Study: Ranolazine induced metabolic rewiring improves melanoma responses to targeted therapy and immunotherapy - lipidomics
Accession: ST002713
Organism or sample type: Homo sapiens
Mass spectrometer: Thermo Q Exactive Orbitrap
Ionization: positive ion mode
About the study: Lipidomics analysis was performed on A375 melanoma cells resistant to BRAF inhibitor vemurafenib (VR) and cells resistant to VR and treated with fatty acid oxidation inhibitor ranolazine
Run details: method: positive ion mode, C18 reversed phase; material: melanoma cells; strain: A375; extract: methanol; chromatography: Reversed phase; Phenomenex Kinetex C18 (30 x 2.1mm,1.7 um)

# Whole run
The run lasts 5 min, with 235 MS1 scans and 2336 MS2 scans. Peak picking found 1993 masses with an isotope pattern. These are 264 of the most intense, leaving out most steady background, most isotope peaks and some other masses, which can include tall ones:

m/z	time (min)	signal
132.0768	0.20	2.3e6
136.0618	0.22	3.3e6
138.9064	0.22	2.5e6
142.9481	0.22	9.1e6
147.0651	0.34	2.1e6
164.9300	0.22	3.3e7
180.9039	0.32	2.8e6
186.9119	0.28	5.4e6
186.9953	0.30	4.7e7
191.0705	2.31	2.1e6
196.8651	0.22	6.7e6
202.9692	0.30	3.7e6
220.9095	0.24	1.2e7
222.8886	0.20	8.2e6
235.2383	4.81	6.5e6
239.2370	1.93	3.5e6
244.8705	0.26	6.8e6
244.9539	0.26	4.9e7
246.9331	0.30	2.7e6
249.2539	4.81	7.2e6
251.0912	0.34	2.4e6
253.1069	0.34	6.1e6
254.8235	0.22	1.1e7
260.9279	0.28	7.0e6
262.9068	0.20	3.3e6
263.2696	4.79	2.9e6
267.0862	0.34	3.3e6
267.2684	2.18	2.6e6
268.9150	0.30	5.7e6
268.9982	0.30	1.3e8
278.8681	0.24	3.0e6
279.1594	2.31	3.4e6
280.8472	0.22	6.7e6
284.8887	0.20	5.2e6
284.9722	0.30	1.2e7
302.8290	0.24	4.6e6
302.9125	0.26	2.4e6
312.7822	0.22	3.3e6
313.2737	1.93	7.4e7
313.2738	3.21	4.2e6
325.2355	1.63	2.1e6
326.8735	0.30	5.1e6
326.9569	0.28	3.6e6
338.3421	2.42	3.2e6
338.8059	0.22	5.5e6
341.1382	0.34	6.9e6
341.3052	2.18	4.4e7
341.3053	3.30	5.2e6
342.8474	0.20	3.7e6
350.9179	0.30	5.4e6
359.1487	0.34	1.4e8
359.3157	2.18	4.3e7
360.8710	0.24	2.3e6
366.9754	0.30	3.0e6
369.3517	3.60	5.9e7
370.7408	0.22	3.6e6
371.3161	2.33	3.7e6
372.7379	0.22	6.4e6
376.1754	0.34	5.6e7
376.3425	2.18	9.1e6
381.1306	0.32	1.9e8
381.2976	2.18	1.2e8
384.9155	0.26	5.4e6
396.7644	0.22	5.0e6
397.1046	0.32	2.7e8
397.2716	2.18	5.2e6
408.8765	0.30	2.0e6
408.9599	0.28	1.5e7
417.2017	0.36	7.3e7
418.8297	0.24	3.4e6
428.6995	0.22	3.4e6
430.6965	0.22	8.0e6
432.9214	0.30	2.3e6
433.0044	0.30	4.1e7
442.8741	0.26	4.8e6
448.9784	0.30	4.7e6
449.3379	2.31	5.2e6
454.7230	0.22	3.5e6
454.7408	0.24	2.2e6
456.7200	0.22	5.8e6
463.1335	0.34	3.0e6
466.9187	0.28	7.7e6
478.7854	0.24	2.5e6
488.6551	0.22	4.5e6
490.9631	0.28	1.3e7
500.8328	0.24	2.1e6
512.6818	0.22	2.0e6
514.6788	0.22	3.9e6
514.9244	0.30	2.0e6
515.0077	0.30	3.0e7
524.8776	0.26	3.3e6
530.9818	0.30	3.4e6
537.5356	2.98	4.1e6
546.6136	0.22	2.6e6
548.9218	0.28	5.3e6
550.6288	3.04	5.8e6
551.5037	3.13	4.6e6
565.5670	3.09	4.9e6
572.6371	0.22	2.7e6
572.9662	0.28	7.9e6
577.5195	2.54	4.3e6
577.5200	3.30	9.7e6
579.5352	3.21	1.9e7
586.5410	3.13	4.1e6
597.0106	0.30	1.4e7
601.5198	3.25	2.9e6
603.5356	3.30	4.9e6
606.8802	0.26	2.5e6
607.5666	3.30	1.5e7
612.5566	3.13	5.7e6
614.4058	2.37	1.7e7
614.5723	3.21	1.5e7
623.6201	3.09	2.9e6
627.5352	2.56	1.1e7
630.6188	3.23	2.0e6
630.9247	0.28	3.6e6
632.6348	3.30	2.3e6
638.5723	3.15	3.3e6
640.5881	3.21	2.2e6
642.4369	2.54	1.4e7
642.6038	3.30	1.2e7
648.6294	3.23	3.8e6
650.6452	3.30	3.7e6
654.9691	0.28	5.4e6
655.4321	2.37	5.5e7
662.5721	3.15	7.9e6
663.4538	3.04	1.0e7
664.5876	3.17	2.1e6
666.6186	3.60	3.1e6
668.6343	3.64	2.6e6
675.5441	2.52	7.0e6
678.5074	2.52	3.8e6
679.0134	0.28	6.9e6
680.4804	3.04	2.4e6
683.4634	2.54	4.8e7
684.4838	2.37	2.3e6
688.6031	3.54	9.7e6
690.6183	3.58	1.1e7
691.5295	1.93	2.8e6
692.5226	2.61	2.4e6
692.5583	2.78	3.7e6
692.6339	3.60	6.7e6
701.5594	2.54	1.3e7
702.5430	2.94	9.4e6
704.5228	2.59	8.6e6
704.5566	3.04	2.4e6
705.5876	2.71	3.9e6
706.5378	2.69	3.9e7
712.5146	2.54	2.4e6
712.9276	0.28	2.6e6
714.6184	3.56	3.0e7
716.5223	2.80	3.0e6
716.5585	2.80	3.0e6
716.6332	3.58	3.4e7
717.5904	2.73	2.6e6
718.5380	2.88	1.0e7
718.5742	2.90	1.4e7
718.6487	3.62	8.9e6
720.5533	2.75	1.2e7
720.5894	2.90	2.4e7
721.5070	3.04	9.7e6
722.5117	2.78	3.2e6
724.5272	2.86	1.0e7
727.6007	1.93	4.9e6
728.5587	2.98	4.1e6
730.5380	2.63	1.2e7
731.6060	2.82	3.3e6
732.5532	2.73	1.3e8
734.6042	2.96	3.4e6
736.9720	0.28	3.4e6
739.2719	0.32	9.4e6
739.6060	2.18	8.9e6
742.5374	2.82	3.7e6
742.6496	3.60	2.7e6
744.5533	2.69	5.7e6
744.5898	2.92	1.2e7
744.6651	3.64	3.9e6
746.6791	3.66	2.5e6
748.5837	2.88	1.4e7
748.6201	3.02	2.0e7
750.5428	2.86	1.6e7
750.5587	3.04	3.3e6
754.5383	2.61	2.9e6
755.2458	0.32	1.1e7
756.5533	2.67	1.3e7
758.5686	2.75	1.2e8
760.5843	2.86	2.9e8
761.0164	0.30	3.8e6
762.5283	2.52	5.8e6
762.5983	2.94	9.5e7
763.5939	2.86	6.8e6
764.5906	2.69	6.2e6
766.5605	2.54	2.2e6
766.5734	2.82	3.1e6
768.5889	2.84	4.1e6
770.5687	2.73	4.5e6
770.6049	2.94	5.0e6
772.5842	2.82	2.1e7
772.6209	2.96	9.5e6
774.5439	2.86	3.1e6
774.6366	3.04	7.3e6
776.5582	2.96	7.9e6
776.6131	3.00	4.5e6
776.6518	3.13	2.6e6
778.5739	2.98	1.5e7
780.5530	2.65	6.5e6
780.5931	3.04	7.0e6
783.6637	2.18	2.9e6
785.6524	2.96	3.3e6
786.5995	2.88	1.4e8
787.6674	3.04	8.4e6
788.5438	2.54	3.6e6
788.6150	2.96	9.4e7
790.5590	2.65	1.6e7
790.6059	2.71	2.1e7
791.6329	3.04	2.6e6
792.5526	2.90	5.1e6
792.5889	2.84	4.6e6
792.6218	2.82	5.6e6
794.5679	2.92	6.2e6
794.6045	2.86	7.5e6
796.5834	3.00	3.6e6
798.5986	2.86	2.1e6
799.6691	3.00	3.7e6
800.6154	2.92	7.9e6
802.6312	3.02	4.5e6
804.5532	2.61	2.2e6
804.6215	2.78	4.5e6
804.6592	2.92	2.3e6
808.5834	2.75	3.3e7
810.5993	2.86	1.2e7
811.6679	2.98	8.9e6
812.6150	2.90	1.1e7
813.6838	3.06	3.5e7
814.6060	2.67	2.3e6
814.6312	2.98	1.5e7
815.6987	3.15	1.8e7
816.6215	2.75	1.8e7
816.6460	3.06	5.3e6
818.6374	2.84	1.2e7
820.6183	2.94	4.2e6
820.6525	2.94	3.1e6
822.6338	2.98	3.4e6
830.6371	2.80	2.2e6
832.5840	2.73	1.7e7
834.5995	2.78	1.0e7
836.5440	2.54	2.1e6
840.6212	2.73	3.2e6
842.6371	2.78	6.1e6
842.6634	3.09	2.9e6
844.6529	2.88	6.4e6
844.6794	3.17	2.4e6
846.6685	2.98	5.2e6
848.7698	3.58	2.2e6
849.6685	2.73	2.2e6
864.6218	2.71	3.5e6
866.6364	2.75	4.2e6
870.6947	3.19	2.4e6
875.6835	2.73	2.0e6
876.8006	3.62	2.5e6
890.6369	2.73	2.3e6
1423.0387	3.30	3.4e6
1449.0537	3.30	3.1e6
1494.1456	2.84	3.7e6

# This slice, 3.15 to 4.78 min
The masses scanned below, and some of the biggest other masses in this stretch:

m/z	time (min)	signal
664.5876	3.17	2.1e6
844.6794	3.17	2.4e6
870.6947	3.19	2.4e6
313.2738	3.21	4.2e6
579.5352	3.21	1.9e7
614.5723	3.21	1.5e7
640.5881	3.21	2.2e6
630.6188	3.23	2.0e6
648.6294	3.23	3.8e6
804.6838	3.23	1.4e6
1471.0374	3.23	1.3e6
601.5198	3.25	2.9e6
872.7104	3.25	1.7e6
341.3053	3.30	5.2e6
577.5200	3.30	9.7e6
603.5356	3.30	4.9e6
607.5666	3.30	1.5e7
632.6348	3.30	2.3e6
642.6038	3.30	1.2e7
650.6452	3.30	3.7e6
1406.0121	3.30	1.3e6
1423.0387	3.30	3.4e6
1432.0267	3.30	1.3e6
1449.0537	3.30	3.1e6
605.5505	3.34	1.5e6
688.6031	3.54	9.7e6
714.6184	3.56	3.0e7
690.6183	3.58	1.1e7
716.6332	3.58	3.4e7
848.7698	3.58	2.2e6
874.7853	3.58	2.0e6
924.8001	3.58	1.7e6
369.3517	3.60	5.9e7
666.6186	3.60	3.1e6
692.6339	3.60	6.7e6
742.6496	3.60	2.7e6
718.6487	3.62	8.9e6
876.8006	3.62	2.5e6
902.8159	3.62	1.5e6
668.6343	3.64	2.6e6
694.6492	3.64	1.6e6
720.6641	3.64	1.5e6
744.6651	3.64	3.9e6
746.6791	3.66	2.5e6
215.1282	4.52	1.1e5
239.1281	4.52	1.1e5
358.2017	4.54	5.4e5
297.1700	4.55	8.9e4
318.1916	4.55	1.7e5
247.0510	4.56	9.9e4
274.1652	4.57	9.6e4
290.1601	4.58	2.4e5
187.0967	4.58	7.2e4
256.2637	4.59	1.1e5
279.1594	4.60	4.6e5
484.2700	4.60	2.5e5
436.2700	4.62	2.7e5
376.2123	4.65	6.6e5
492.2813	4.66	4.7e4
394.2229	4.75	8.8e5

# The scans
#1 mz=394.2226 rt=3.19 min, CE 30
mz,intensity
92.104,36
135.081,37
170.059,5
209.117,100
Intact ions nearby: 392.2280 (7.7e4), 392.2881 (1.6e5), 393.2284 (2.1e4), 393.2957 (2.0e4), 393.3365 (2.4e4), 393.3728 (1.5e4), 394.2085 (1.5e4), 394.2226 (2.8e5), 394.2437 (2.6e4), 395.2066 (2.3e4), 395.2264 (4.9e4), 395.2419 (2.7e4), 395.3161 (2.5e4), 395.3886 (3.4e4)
Tentative composition C21H32NO6+. This scan alone may not settle the call.

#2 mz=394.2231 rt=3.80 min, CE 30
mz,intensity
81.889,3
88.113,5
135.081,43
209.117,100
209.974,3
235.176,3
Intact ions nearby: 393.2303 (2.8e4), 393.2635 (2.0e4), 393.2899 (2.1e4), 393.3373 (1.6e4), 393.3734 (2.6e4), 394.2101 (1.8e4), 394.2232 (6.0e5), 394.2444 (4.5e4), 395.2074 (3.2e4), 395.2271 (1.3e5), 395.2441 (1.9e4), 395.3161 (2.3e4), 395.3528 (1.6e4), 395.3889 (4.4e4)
Ion formula C21H32NO6+; adduct and structure open. This scan alone may not settle the call.

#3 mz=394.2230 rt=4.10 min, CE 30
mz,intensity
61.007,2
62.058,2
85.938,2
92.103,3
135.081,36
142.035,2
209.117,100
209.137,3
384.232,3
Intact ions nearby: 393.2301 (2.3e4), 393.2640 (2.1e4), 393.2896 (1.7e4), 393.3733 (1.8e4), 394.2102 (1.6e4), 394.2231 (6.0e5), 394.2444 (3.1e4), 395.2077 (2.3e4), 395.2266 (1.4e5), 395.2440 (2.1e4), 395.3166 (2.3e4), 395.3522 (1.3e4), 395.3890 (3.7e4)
[M+NH4]+ of C21H28O6; best candidate, uncertain: Bisphenol A bis(2,3-dihydroxypropyl) ether, CC(C)(c1ccc(OCC(O)CO)cc1)c1ccc(OCC(O)CO)cc1.

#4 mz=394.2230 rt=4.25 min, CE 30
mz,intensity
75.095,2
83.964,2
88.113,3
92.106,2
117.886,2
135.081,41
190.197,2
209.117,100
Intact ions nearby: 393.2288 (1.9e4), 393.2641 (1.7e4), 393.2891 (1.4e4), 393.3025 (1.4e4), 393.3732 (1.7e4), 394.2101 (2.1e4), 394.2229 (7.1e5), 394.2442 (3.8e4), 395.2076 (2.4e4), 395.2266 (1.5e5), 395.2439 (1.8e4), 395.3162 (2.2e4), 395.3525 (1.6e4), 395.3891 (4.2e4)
Ion formula C21H32NO6+; adduct and structure open. This scan alone may not settle the call.

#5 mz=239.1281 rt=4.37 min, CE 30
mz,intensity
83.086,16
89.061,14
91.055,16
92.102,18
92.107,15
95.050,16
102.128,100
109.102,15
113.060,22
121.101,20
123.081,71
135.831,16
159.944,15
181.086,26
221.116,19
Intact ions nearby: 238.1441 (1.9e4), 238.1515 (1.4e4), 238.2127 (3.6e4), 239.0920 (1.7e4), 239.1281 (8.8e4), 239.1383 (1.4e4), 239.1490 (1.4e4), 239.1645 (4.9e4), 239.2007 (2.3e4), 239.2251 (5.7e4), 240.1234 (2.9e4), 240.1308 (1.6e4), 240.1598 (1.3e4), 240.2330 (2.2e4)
Ion formula C13H19O4+; adduct and structure open. Possibly formed in the source. The spectrum may be mixed.

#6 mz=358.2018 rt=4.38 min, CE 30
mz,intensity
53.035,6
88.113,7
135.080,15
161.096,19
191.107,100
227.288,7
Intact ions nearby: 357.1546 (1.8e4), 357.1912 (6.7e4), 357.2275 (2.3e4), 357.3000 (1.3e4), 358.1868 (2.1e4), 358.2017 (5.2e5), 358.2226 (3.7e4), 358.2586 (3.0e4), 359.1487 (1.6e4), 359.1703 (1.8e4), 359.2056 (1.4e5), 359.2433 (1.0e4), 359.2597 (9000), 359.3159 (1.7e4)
Likely Bisphenol A diglycidyl ether, CC(C)(c1ccc(OCC2CO2)cc1)c1ccc(OCC2CO2)cc1 (C21H24O4, [M+NH4]+). Confidence 0.89.
Peaks:
191.107 C12H15O2+ (piece *C(C)(C)c1ccc(OCC2CO2)cc1)
161.096 C11H13O+ (C10H15NO3 lost)
135.080 C9H11O+
Candidates for C21H24O4 [M+NH4]+, with the chance of each:
Bisphenol A diglycidyl ether, CC(C)(c1ccc(OCC2CO2)cc1)c1ccc(OCC2CO2)cc1 0.89
something else 0.11

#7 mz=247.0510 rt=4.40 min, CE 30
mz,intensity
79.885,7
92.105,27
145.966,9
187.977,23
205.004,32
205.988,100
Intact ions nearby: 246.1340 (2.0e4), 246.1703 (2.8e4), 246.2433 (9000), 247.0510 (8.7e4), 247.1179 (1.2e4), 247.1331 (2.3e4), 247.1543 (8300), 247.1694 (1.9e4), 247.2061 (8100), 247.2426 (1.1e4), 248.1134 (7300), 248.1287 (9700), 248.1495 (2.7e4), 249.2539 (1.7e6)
Likely inorganic or metal-containing ion. Confidence 0.80. The spectrum may be mixed.

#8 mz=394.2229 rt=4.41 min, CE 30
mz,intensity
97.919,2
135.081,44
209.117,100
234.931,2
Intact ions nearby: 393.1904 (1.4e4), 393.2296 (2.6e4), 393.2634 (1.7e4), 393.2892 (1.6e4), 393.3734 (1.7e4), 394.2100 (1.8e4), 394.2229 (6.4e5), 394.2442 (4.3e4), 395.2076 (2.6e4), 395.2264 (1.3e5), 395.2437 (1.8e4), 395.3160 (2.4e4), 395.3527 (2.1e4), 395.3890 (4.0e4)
C21H28O6, seen as [M+NH4]+; assigned to Bisphenol A bis(2,3-dihydroxypropyl) ether, CC(C)(c1ccc(OCC(O)CO)cc1)c1ccc(OCC(O)CO)cc1.

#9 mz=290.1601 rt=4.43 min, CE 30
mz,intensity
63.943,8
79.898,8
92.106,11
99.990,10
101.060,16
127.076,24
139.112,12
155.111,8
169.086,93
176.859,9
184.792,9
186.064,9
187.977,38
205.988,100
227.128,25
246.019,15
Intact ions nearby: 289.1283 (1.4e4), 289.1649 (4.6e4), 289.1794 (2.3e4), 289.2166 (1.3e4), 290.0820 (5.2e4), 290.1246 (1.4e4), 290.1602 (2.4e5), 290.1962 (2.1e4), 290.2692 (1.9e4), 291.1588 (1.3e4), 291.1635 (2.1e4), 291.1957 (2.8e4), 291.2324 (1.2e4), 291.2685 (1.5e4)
Tentative composition C13H24NO6+. This spectrum alone may not be enough to confirm it.

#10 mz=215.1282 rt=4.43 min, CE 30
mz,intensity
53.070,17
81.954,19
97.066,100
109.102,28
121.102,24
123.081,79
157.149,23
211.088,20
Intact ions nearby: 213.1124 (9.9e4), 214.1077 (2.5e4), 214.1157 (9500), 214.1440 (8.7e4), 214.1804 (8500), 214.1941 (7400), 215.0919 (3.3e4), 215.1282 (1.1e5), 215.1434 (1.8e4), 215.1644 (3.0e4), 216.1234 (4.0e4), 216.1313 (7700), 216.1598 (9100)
C11H19O4+; most likely C11H18O4 as [M+H]+. No structure assigned. Confidence 0.85. The spectrum may be mixed.
Peaks:
123.081 C8H11O+ (C3H8O3 lost)
121.102 C9H13+ (C2H6O4 lost)
109.102 C8H13+ (C3H6O4 lost)
97.066 C6H9O+ (C5H10O3 lost)

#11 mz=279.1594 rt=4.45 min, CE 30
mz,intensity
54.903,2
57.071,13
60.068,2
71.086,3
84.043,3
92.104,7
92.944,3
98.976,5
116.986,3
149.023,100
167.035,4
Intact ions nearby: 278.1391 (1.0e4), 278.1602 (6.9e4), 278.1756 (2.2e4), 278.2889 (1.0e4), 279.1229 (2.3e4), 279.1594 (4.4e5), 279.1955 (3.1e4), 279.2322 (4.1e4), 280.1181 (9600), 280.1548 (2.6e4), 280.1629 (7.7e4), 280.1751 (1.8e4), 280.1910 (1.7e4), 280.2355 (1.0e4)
[M+H]+ of C16H22O4; best candidate, uncertain: MEHP, CCCCC(CC)COC(=O)c1ccccc1C(=O)O. Confidence 0.54. Class: Benzene and substituted derivatives.
Peaks:
167.035 C8H7O4+ (C8H16 lost)
149.023 C8H5O3+ (C8H18O lost)
57.071 C4H9+
Candidates for C16H22O4 [M+H]+, with the chance of each:
MEHP, CCCCC(CC)COC(=O)c1ccccc1C(=O)O 0.54
Dibutyl phthalate, CCCCOC(=O)c1ccccc1C(=O)OCCCC 0.08
Octyl hydrogen phthalate, CCCCCCCCOC(=O)c1ccccc1C(=O)O 0.06
Diisobutyl phthalate, CC(C)COC(=O)c1ccccc1C(=O)OCC(C)C 0.04
something else 0.28

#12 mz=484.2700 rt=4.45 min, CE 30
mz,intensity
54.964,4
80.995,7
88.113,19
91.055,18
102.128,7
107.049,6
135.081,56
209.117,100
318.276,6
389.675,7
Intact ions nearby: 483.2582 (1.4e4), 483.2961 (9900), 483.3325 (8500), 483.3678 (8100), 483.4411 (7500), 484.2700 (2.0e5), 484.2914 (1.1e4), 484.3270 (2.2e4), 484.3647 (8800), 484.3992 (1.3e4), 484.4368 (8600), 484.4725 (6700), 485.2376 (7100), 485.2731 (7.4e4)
C28H38NO6+; most likely C28H34O6 as [M+NH4]+. No structure assigned.

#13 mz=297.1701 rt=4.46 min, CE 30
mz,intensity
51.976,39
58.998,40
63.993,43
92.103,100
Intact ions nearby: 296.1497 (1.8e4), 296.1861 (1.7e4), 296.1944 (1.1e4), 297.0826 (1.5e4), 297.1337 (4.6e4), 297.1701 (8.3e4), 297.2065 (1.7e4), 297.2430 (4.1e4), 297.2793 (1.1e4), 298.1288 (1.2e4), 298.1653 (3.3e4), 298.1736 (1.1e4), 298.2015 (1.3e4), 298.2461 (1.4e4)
Tentative composition C16H25O5+. This ion alone may not settle the call. Some main peaks are unassigned, so the spectrum may be mixed. The spectrum may be mixed.

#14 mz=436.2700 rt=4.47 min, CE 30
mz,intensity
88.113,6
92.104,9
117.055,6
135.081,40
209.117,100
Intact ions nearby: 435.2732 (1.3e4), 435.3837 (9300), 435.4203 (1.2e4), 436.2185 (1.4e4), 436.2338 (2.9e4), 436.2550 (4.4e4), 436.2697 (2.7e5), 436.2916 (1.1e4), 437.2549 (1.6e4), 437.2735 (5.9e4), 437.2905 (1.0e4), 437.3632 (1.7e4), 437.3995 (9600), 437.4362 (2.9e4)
Ion formula C24H38NO6+; adduct and structure open. This ion alone may not settle the call.

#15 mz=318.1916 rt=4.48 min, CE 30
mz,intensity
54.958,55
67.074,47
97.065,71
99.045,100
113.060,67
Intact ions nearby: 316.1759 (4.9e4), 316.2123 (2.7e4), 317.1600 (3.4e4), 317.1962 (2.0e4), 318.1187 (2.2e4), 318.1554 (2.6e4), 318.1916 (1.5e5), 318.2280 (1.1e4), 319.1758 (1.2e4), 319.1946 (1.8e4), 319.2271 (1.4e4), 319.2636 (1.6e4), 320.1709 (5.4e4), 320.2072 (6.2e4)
Tentative composition C15H28NO6+. This scan alone may not settle the call. Confidence 0.87.
Peaks:
113.060 C6H9O2+
99.045 C5H7O2+
97.065 C6H9O+

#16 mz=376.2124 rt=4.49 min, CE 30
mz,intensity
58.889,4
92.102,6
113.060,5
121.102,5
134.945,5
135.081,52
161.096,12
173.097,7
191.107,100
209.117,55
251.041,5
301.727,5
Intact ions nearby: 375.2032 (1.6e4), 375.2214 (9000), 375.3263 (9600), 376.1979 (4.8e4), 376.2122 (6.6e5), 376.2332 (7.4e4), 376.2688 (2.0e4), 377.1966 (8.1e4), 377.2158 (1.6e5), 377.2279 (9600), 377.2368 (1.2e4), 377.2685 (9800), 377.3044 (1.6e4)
Ion formula C21H30NO5+; adduct and structure open. This ion alone may not settle the call.

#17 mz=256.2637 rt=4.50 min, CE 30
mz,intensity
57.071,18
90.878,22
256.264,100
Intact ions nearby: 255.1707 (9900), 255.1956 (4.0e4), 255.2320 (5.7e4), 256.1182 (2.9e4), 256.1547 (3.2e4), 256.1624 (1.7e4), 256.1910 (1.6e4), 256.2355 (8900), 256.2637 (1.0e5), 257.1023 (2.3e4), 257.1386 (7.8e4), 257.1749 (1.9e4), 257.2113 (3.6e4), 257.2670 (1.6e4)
Ion formula C16H34NO+; adduct and structure open. Possibly formed in the source. The spectrum may be mixed.

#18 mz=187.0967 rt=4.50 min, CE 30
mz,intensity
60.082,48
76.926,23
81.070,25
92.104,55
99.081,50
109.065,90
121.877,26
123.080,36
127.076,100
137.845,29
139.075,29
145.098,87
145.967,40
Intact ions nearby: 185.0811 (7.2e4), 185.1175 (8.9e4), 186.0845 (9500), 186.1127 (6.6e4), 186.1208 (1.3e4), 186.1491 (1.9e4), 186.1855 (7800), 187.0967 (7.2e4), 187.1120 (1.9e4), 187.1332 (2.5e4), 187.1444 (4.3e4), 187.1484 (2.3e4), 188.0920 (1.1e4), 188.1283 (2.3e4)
Tentative composition C9H15O4+. The spectrum may be mixed.

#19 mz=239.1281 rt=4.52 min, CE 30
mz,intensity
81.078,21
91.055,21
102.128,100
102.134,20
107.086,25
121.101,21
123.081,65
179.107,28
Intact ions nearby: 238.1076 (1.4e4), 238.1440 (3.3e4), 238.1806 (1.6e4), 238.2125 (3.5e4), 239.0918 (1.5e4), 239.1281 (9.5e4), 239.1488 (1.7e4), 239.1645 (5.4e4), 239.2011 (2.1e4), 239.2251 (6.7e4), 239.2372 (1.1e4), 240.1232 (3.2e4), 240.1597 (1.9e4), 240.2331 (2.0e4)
Ion formula C13H19O4+; adduct and structure open. Possibly formed in the source. The spectrum may be mixed.

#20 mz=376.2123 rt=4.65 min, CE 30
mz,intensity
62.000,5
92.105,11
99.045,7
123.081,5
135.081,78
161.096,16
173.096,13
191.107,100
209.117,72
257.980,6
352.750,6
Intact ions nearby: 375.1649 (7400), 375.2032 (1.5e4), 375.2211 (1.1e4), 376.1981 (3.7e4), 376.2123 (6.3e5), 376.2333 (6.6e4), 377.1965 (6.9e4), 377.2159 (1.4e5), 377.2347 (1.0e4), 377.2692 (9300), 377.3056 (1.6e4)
Ion formula C21H30NO5+; adduct and structure open. This ion alone may not settle the call.

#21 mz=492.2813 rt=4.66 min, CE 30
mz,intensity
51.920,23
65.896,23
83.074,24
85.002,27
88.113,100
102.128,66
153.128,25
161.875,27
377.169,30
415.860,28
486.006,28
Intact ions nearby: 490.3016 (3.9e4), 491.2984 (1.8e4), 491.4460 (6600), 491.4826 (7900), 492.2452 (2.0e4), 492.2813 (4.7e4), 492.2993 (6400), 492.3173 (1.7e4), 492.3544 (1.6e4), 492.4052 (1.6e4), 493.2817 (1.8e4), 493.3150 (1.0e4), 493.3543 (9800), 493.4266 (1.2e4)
Ranked ion formulas (unconfirmed): C23H42NO10+, score 0.34. Fragments with one fitting formula: 102.128 C6H16N+, 88.113 C5H14N+. The spectrum may be mixed.

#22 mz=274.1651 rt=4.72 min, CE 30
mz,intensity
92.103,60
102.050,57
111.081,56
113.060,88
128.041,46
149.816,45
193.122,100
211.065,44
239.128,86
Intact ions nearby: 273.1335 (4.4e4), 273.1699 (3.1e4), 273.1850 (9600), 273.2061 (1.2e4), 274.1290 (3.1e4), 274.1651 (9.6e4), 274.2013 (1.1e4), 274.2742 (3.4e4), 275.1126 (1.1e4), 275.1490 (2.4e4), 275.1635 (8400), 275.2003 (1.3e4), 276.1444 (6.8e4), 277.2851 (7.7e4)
Ion formula C13H24NO5+; adduct and structure open. This scan alone may not settle the call.

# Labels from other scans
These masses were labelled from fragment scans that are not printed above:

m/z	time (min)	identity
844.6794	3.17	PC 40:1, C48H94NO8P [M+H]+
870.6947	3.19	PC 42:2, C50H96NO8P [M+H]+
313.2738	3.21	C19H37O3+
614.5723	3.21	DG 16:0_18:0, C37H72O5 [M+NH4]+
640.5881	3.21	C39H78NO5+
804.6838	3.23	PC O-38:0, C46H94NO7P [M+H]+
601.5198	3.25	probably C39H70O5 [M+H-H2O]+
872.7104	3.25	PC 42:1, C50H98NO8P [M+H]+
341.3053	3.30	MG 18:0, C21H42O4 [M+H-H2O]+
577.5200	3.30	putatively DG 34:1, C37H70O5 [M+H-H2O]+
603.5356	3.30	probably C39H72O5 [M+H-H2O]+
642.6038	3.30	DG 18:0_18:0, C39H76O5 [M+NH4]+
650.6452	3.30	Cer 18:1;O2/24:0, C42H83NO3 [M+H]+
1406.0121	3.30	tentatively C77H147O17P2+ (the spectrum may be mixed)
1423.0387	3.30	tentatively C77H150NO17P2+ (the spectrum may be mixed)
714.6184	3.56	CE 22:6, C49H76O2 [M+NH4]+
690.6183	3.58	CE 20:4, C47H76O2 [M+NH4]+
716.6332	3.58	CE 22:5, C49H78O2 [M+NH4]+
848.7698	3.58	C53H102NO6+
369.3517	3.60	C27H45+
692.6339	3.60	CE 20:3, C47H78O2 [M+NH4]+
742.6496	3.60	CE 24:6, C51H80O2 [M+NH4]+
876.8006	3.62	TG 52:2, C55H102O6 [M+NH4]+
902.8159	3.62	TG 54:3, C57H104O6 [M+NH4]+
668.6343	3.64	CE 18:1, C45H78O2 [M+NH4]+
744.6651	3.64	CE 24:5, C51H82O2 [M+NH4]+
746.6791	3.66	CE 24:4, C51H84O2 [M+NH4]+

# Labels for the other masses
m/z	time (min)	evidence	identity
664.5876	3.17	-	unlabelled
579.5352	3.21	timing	probably [M+H-H2O]+ of the molecule that gives 614.5723 (DG 16:0_18:0)
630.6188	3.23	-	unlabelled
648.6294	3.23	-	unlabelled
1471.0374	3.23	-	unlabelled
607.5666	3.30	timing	probably [M+H-H2O]+ of the molecule that gives 642.6038 (DG 18:0_18:0)
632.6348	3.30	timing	probably [M+H-H2O]+ of the molecule that gives 650.6452 (Cer 18:1;O2/24:0)
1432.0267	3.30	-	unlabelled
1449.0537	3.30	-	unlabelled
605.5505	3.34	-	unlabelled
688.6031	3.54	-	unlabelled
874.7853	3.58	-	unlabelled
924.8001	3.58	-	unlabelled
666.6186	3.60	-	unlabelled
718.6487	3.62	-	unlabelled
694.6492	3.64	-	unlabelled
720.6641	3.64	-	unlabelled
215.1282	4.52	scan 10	probably C11H18O4 [M+H]+ (the spectrum may be mixed)
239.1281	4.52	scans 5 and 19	probably C13H19O4+ (the spectrum may be mixed)
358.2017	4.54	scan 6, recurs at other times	likely Bisphenol A diglycidyl ether, C21H24O4 [M+NH4]+, usually a lab contaminant (perhaps background, or a peak's tail)
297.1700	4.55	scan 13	tentatively C16H25O5+ (the spectrum may be mixed)
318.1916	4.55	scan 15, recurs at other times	tentatively C15H28NO6+ (perhaps background, or a peak's tail)
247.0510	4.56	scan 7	probably an inorganic or metal-containing ion
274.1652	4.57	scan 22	probably C13H24NO5+
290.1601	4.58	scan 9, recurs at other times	tentatively C13H24NO6+ (perhaps background, or a peak's tail)
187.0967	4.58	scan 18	tentatively C9H15O4+ (the spectrum may be mixed)
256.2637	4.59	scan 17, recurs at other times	probably C16H34NO+ (the spectrum may be mixed) (perhaps background, or a peak's tail)
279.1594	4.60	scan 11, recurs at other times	tentatively MEHP, C16H22O4 [M+H]+, usually a lab contaminant (perhaps background, or a peak's tail)
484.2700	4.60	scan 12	probably C28H34O6 [M+NH4]+
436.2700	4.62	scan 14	probably C24H38NO6+
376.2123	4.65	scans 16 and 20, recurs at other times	probably C21H30NO5+ (perhaps background, or a peak's tail)
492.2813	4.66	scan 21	unlabelled
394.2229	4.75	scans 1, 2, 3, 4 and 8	likely Bisphenol A bis(2,3-dihydroxypropyl) ether, C21H28O6 [M+NH4]+, usually a lab contaminant

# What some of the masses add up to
- At 3.21 min, 2 masses probably come from one molecule, DG 16:0_18:0 (C37H72O5): 614.5723 [M+NH4]+ and 579.5352 [M+H-H2O]+.
- At 3.30 min, 2 masses probably come from one molecule, DG 18:0_18:0 (C39H76O5): 642.6038 [M+NH4]+ and 607.5666 [M+H-H2O]+.
- At 3.30 min, 2 masses probably come from one molecule, Cer 18:1;O2/24:0 (C42H83NO3): 650.6452 [M+H]+ and 632.6348 [M+H-H2O]+.